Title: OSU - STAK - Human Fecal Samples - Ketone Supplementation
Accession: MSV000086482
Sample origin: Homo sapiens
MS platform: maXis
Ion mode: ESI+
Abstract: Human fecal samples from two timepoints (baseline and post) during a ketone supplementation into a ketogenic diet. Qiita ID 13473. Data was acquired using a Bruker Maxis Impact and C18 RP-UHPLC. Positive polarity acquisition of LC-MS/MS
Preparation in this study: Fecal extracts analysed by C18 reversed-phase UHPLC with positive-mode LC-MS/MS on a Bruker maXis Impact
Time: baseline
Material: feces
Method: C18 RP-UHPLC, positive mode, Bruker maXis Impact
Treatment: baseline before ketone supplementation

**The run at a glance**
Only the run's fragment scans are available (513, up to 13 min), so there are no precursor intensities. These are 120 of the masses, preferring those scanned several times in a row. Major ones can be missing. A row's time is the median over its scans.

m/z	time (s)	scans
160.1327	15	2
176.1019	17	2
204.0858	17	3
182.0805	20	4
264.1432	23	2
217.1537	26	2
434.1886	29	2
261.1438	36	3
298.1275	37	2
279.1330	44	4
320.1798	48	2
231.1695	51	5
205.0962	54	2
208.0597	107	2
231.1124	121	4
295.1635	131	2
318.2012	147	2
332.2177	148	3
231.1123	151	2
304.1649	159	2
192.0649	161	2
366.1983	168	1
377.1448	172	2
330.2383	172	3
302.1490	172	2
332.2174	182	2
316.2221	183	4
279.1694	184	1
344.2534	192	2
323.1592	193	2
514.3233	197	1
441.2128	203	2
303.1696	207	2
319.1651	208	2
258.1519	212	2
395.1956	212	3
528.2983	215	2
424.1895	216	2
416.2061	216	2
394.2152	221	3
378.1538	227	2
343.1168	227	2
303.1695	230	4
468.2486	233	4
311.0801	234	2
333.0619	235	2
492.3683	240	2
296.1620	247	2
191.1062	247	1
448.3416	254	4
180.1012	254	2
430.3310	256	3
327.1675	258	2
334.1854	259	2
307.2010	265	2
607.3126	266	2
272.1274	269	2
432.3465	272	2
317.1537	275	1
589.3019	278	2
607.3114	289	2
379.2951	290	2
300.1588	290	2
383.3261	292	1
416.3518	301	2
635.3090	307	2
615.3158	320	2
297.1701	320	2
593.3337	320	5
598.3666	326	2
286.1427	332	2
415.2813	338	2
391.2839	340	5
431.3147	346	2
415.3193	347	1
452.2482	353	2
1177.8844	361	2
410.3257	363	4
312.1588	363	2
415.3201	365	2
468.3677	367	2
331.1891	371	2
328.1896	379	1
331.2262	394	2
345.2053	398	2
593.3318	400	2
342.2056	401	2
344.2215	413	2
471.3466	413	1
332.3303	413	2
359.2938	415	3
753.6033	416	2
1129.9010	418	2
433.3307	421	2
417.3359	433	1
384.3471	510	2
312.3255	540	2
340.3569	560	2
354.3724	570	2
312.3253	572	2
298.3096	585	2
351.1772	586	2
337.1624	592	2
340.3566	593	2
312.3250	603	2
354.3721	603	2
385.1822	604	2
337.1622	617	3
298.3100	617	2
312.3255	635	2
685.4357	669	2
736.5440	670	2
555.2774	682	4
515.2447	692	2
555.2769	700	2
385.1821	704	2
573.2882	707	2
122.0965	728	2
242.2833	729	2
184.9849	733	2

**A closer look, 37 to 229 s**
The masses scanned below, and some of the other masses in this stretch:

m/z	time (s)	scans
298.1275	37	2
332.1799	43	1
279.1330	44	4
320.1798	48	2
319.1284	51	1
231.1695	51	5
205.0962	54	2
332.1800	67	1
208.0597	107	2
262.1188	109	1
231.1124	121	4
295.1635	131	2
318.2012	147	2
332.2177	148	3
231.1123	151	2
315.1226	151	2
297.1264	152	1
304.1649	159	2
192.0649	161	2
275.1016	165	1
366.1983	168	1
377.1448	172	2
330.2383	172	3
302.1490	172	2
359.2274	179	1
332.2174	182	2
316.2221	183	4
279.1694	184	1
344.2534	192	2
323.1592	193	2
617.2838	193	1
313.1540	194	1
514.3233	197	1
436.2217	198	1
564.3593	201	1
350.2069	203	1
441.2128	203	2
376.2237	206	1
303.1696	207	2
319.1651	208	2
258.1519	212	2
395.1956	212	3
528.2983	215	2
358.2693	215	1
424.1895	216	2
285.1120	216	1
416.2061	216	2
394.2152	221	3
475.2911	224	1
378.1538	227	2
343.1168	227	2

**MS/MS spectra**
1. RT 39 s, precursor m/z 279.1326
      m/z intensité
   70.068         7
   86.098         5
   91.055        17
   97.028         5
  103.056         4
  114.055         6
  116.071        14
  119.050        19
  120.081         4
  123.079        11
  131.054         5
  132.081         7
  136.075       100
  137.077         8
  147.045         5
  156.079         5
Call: [M+H]+ of C14H18N2O4; probably tyrosyl-proline, NC(Cc1ccc(O)cc1)C(=O)N1CCCC1C(=O)O or a near isomer. Confidence 0.89. Class: Carboxylic acids and derivatives. A better scan would help confirm this.
Peak formulas, by exact mass:
97.028 C5H5O2+
114.055 C5H8NO2+
116.071 C5H10NO2+
119.050 C8H7O+
120.081 C8H10N+
132.081 C9H10N+
136.075 C8H10NO+

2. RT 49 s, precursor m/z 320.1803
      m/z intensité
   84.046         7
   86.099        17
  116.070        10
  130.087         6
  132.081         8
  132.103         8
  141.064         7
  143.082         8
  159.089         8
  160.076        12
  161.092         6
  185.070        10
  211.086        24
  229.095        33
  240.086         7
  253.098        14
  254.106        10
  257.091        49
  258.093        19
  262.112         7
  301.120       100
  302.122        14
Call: Best ion formula, uncertain: C13H26N3O6+. The call may need more than this one scan. Some main peaks are unassigned, so the spectrum may be mixed.

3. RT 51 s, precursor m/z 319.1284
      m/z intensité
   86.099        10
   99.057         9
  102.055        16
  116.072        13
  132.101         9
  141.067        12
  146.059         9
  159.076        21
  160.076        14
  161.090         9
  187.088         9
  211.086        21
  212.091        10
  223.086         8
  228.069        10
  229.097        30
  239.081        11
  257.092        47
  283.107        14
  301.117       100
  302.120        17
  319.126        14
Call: Best ion formula, uncertain: C16H19N2O5+. Confidence 0.80.
Peak formulas, by exact mass:
102.055 C4H8NO2+
159.076 C6H11N2O3+
160.076 C10H10NO+
211.086 C13H11N2O+
223.086 C14H11N2O+
229.097 C13H13N2O2+
239.081 C14H11N2O2+
257.092 C14H13N2O3+
283.107 C16H15N2O3+
301.117 C16H17N2O4+
319.126 C16H19N2O5+ precursor

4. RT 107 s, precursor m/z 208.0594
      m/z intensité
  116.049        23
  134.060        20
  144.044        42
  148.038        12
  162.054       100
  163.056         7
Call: Losses from the precursor: CH2O2 to 162.054, C2H4O2 to 148.038, CH2O2 + H2O to 144.044, C2H2O3 to 134.060. By mass alone: 116.049 C8H6N+.

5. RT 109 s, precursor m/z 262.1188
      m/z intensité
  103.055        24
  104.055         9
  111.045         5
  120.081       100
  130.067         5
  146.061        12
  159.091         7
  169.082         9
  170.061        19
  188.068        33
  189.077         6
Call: By mass alone: 120.081 C8H10N+, 111.045 C6H7O2+, 103.055 C8H7+.

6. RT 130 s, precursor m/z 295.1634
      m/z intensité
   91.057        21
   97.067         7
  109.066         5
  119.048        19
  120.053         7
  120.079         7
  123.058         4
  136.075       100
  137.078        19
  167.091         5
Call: Best ion formula, uncertain: C15H23N2O4+. A better scan would help confirm this. Confidence 0.76.
Peak formulas, by exact mass:
109.066 C7H9O+
136.075 C8H10NO+

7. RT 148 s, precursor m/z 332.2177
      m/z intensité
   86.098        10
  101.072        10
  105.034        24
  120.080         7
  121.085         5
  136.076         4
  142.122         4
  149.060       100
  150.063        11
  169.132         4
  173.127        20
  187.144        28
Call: Best ion formula, uncertain: C15H30N3O5+. The call may need more than this one scan. Confidence 0.61.
Possible structures for C15H29N3O5 [M+H]+ (probability):
Ser-Leu-Leu, CC(C)CC(NC(=O)C(CC(C)C)NC(=O)C(N)CO)C(=O)O, p=0.08
Ser-Ile-Leu, CCC(C)C(NC(=O)C(N)CO)C(=O)NC(CC(C)C)C(=O)O, p=0.03
not listed, p=0.89
Peak formulas, by exact mass:
101.072 C4H9N2O+
105.034 C7H5O+
120.080 C8H10N+
136.076 C8H10NO+
142.122 C8H16NO+
149.060 C9H9O2+
187.144 C9H19N2O2+

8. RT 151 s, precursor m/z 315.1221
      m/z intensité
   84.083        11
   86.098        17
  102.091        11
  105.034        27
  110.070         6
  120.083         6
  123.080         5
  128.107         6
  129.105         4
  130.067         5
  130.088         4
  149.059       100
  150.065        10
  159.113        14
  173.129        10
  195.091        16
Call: [M+H]+ of C18H18O5; probably Diethylene glycol dibenzoate, O=C(OCCOCCOC(=O)c1ccccc1)c1ccccc1 or a near isomer. Confidence 0.73.
Possible structures for C18H18O5 [M+H]+ (probability):
Diethylene glycol dibenzoate, O=C(OCCOCCOC(=O)c1ccccc1)c1ccccc1, p=0.49
not listed, p=0.51
Peak formulas, by exact mass:
105.034 C7H5O+
123.080 C8H11O+
149.059 C9H9O2+

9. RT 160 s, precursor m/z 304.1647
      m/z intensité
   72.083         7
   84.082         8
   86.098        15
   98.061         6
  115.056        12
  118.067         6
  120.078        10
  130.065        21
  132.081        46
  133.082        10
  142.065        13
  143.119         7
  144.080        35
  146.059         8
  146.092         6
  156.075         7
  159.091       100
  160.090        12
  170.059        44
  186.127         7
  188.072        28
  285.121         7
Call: Tentatively tryptophylvaline, CC(C)C(NC(=O)C(N)Cc1c[nH]c2ccccc12)C(=O)O or a related isomer (C16H21N3O3, [M+H]+). Confidence 0.70. Class: Carboxylic acids and derivatives.
Peak formulas, by exact mass:
130.065 C9H8N+
132.081 C9H10N+
142.065 C10H8N+
144.080 C10H10N+
146.059 C9H8NO+
146.092 C5H12N3O2+
159.091 C10H11N2+
170.059 C11H8NO+
186.127 C13H16N+

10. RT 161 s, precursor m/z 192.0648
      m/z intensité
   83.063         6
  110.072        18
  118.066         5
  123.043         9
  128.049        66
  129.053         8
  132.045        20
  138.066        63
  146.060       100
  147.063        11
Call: Likely (2-oxo-2,3-dihydro-1H-indol-3-yl)acetic acid, O=C(O)CC1C(O)=Nc2ccccc21 (C10H9NO3, [M+H]+). Confidence 0.74.
Possible structures for C10H9NO3 [M+H]+ (probability):
(2-oxo-2,3-dihydro-1H-indol-3-yl)acetic acid, O=C(O)CC1C(O)=Nc2ccccc21, p=0.74
3-hydroxy-3,4-dihydro-1H-1-benzazepine-2,5-dione, O=C1CC(O)C(=O)Nc2ccccc21, p=0.05
not listed, p=0.21
Peak formulas, by exact mass:
118.066 C8H8N+
123.043 C7H7O2+
128.049 C9H6N+
132.045 C8H6NO+
146.060 C9H8NO+

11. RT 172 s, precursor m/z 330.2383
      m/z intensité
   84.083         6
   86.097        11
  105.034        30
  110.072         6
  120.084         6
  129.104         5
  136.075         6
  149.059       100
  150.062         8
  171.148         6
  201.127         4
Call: Likely formula C16H31N3O4 ([M+H]+, ion C16H32N3O4+). A better scan would help confirm this. Confidence 0.90.
Possible structures for C16H31N3O4 [M+H]+ (probability):
Val-Val-Ile, CCC(C)C(NC(=O)C(NC(=O)C(N)C(C)C)C(C)C)C(=O)O, p=0.06
Val-Val-Leu, CC(C)CC(NC(=O)C(NC(=O)C(N)C(C)C)C(C)C)C(=O)O, p=0.04
not listed, p=0.90
Peak formulas, by exact mass:
86.097 C5H12N+
105.034 C7H5O+
110.072 C5H8N3+
136.075 C8H10NO+
149.059 C9H9O2+
171.148 C9H19N2O+
201.127 C14H17O+

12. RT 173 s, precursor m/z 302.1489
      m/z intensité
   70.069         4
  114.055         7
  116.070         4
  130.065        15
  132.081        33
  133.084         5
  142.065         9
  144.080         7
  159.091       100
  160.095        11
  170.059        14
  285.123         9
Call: [M+H]+ of C16H19N3O3; probably trp-pro, NC(Cc1c[nH]c2ccccc12)C(=O)N1CCCC1C(=O)O or a near isomer. Confidence 0.84.
Peak formulas, by exact mass:
114.055 C5H8NO2+
116.070 C5H10NO2+
130.065 C9H8N+
132.081 C9H10N+
142.065 C10H8N+
159.091 C10H11N2+
170.059 C11H8NO+
285.123 C16H17N2O3+

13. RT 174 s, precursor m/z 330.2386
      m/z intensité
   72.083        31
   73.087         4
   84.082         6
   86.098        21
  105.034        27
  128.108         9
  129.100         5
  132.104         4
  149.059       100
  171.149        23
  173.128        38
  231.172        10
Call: Likely formula C16H31N3O4 ([M+H]+, ion C16H32N3O4+). A better scan would help confirm this. Confidence 0.89.
Possible structures for C16H31N3O4 [M+H]+ (probability):
Leu-Val-Val, CC(C)CC(N)C(=O)NC(C(=O)NC(C(=O)O)C(C)C)C(C)C, p=0.06
Ile-Val-Val, CCC(C)C(N)C(=O)NC(C(=O)NC(C(=O)O)C(C)C)C(C)C, p=0.04
Val-Leu-Val, CC(C)CC(NC(=O)C(N)C(C)C)C(=O)NC(C(=O)O)C(C)C, p=0.04
not listed, p=0.86
Peak formulas, by exact mass:
105.034 C7H5O+
128.108 C7H14NO+
149.059 C9H9O2+
171.149 C9H19N2O+
173.128 C8H17N2O2+

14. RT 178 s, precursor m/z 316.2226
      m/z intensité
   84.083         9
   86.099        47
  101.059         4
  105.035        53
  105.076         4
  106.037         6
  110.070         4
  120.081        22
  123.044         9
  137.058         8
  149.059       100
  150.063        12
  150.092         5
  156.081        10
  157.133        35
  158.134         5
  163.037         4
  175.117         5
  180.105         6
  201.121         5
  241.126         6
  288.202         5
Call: Best ion formula, uncertain: C15H30N3O4+. The call may need more than this one scan. Confidence 0.69.
Possible structures for C15H29N3O4 [M+H]+ (probability):
Ala-Leu-Leu, CC(C)CC(NC(=O)C(CC(C)C)NC(=O)C(C)N)C(=O)O, p=0.08
Ala-Leu-Ile, CCC(C)C(NC(=O)C(CC(C)C)NC(=O)C(C)N)C(=O)O, p=0.03
Ala-Ile-Ile, CCC(C)C(NC(=O)C(NC(=O)C(C)N)C(C)CC)C(=O)O, p=0.03
not listed, p=0.86
Peak formulas, by exact mass:
101.059 C5H9O2+
120.081 C8H10N+
123.044 C7H7O2+
149.059 C9H9O2+
150.092 C9H12NO+
156.081 C11H10N+
157.133 C8H17N2O+

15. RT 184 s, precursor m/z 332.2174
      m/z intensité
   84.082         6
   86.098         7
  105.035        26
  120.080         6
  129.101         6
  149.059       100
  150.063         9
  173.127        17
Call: Likely formula C15H29N3O5 ([M+H]+, ion C15H30N3O5+). A better scan would help confirm this. Confidence 0.91.
Possible structures for C15H29N3O5 [M+H]+ (probability):
Ser-Leu-Leu, CC(C)CC(NC(=O)C(CC(C)C)NC(=O)C(N)CO)C(=O)O, p=0.14
Ser-Ile-Leu, CCC(C)C(NC(=O)C(N)CO)C(=O)NC(CC(C)C)C(=O)O, p=0.04
Ser-Leu-Ile, CCC(C)C(NC(=O)C(CC(C)C)NC(=O)C(N)CO)C(=O)O, p=0.04
Ser-Ile-Ile, CCC(C)C(NC(=O)C(NC(=O)C(N)CO)C(C)CC)C(=O)O, p=0.03
not listed, p=0.75
Peak formulas, by exact mass:
120.080 C8H10N+
129.101 C6H13N2O+
149.059 C9H9O2+
173.127 C8H17N2O2+

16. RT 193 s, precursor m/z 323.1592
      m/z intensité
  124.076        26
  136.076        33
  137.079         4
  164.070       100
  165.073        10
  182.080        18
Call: Best ion formula, uncertain: C16H23N2O5+. Confidence 0.51.
Peak formulas, by exact mass:
124.076 C7H10NO+
136.076 C8H10NO+
164.070 C9H10NO2+
182.080 C9H12NO3+

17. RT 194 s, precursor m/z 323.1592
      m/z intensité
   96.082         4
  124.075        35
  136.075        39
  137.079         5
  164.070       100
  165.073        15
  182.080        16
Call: Best ion formula, uncertain: C16H23N2O5+. Confidence 0.51.
Peak formulas, by exact mass:
124.075 C7H10NO+
136.075 C8H10NO+
164.070 C9H10NO2+

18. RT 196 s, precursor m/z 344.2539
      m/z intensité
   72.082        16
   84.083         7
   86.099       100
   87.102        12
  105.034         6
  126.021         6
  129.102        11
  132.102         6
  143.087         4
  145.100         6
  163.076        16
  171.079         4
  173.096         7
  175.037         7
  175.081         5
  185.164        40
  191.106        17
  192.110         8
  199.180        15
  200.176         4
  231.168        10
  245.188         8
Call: Likely formula C17H33N3O4 ([M+H]+, ion C17H34N3O4+). Some main peaks are unassigned, so the spectrum may be mixed.

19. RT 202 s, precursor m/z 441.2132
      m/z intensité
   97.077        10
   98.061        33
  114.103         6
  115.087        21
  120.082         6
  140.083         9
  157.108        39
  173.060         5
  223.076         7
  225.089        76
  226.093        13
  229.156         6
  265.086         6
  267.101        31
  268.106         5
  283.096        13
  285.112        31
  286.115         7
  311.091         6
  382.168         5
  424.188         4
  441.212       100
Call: Best ion formula, uncertain: C23H29N4O5+. A better scan would help confirm this. Confidence 0.69.
Peak formulas, by exact mass:
98.061 C5H8NO+
114.103 C5H12N3+
115.087 C5H11N2O+
157.108 C6H13N4O+
173.060 C11H9O2+
223.076 C15H11O2+
225.089 C13H11N3O+•
265.086 C17H13O3+
267.101 C17H15O3+
283.096 C17H15O4+
285.112 C17H17O4+
311.091 C18H15O5+
424.188 C23H26N3O5+
441.212 C23H29N4O5+ precursor

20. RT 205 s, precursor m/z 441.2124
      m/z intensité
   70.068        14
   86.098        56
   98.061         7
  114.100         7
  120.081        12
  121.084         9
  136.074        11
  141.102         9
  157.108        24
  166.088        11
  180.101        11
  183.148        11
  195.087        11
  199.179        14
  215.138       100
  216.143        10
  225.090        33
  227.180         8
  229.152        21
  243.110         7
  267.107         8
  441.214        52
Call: Best ion formula, uncertain: C23H29N4O5+. Confidence 0.58.
Possible structures for C23H28N4O5 [M+H]+ (probability):
COc1ccc(N=NC(=O)NC(CC(C)C)C(=O)NC(Cc2ccccc2)C(=O)O)cc1, p=0.15
not listed, p=0.85
Peak formulas, by exact mass:
120.081 C8H10N+
141.102 C7H13N2O+
157.108 C6H13N4O+
180.101 C10H14NO2+
195.087 C8H11N4O2+
215.138 C10H19N2O3+
225.090 C15H13O2+
227.180 C17H23+
441.214 C23H29N4O5+ precursor

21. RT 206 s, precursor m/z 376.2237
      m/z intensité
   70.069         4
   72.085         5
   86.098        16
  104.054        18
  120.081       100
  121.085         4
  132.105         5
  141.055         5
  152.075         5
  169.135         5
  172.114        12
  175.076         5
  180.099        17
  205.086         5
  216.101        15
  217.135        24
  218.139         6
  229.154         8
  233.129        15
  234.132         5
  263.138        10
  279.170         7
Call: Ranked ion formulas (unconfirmed): C18H35NO5P+ 0.26. By mass alone: 141.055 C7H9O3+, 120.081 C8H10N+.

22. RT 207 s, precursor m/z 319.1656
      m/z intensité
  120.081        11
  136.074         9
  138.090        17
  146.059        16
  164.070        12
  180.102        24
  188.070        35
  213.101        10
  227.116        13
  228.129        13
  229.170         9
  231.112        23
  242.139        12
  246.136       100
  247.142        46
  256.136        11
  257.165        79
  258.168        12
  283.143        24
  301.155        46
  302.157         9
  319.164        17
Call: Best ion formula, uncertain: C17H23N2O4+. Confidence 0.71.
Peak formulas, by exact mass:
120.081 C8H10N+
164.070 C9H10NO2+
180.102 C10H14NO2+
188.070 C11H10NO2+
213.101 C13H13N2O+
227.116 C11H17NO4+•
229.170 C15H21N2+
231.112 C13H15N2O2+
242.139 C12H20NO4+
246.136 C14H18N2O2+•
257.165 C16H21N2O+
283.143 C17H19N2O2+
301.155 C17H21N2O3+
319.164 C17H23N2O4+ precursor

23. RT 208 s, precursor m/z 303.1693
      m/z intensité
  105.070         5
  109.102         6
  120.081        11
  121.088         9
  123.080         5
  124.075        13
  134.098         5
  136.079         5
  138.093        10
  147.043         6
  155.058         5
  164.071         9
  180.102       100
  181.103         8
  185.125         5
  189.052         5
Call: Best ion formula, uncertain: C17H23N2O3+. Confidence 0.53.
Peak formulas, by exact mass:
105.070 C8H9+
120.081 C8H10N+
123.080 C8H11O+
124.075 C7H10NO+
147.043 C9H7O2+
164.071 C9H10NO2+
180.102 C10H14NO2+

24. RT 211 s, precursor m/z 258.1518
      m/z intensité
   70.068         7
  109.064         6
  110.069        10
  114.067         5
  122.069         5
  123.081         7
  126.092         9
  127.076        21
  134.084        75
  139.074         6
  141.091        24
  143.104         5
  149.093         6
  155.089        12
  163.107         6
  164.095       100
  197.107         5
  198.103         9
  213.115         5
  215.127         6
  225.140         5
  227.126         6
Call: By mass alone: 141.091 C8H13O2+, 127.076 C7H11O2+, 126.092 C7H12NO+.

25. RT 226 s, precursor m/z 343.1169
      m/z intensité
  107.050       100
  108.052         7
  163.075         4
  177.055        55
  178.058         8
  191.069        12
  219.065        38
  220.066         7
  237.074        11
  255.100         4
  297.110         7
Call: Likely formula C19H18O6 ([M+H]+, ion C19H19O6+). Confidence 0.85.
Peak formulas, by exact mass:
107.050 C7H7O+
163.075 C10H11O2+
177.055 C10H9O3+
219.065 C12H11O4+

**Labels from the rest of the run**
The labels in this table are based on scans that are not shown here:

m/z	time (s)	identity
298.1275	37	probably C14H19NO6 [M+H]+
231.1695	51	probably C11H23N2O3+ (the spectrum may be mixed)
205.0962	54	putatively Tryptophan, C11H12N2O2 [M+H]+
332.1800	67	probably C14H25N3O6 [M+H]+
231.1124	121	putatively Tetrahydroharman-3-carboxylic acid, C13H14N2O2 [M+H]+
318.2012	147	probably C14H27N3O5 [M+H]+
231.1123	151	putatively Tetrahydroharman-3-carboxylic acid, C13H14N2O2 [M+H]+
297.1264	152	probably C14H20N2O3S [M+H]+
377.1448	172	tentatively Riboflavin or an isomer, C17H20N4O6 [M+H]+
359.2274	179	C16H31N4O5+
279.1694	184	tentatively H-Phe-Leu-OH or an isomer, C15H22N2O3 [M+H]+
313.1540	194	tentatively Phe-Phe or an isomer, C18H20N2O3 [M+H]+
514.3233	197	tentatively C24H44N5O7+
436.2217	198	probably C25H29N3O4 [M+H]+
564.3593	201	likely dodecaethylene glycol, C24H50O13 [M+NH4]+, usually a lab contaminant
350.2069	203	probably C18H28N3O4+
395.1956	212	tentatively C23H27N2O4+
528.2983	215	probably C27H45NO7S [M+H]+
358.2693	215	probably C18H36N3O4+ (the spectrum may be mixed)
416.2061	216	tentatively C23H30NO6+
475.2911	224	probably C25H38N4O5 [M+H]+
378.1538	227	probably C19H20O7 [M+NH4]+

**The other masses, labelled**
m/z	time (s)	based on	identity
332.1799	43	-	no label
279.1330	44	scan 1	likely tyrosyl-proline or an isomer, C14H18N2O4 [M+H]+
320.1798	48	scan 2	tentatively C13H26N3O6+ (the spectrum may be mixed)
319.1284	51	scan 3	tentatively C16H19N2O5+
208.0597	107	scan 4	no label
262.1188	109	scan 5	no label
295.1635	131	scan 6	tentatively C15H23N2O4+
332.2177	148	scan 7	tentatively C15H30N3O5+
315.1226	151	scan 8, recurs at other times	likely Diethylene glycol dibenzoate or an isomer, C18H18O5 [M+H]+, usually a lab contaminant (perhaps background, or a peak's tail)
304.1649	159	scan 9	tentatively tryptophylvaline or an isomer, C16H21N3O3 [M+H]+
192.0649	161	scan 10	likely (2-oxo-2,3-dihydro-1H-indol-3-yl)acetic acid, C10H9NO3 [M+H]+
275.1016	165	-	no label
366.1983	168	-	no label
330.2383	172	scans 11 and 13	probably C16H31N3O4 [M+H]+
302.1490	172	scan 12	likely trp-pro or an isomer, C16H19N3O3 [M+H]+
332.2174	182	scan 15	probably C15H29N3O5 [M+H]+
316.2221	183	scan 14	tentatively C15H30N3O4+
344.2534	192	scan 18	probably C17H33N3O4 [M+H]+ (the spectrum may be mixed)
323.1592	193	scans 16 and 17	tentatively C16H23N2O5+
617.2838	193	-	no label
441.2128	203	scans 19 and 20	tentatively C23H29N4O5+
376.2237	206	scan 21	no label
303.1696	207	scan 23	tentatively C17H23N2O3+
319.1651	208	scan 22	tentatively C17H23N2O4+
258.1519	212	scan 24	no label
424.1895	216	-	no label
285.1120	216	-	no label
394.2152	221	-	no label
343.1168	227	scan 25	probably C19H18O6 [M+H]+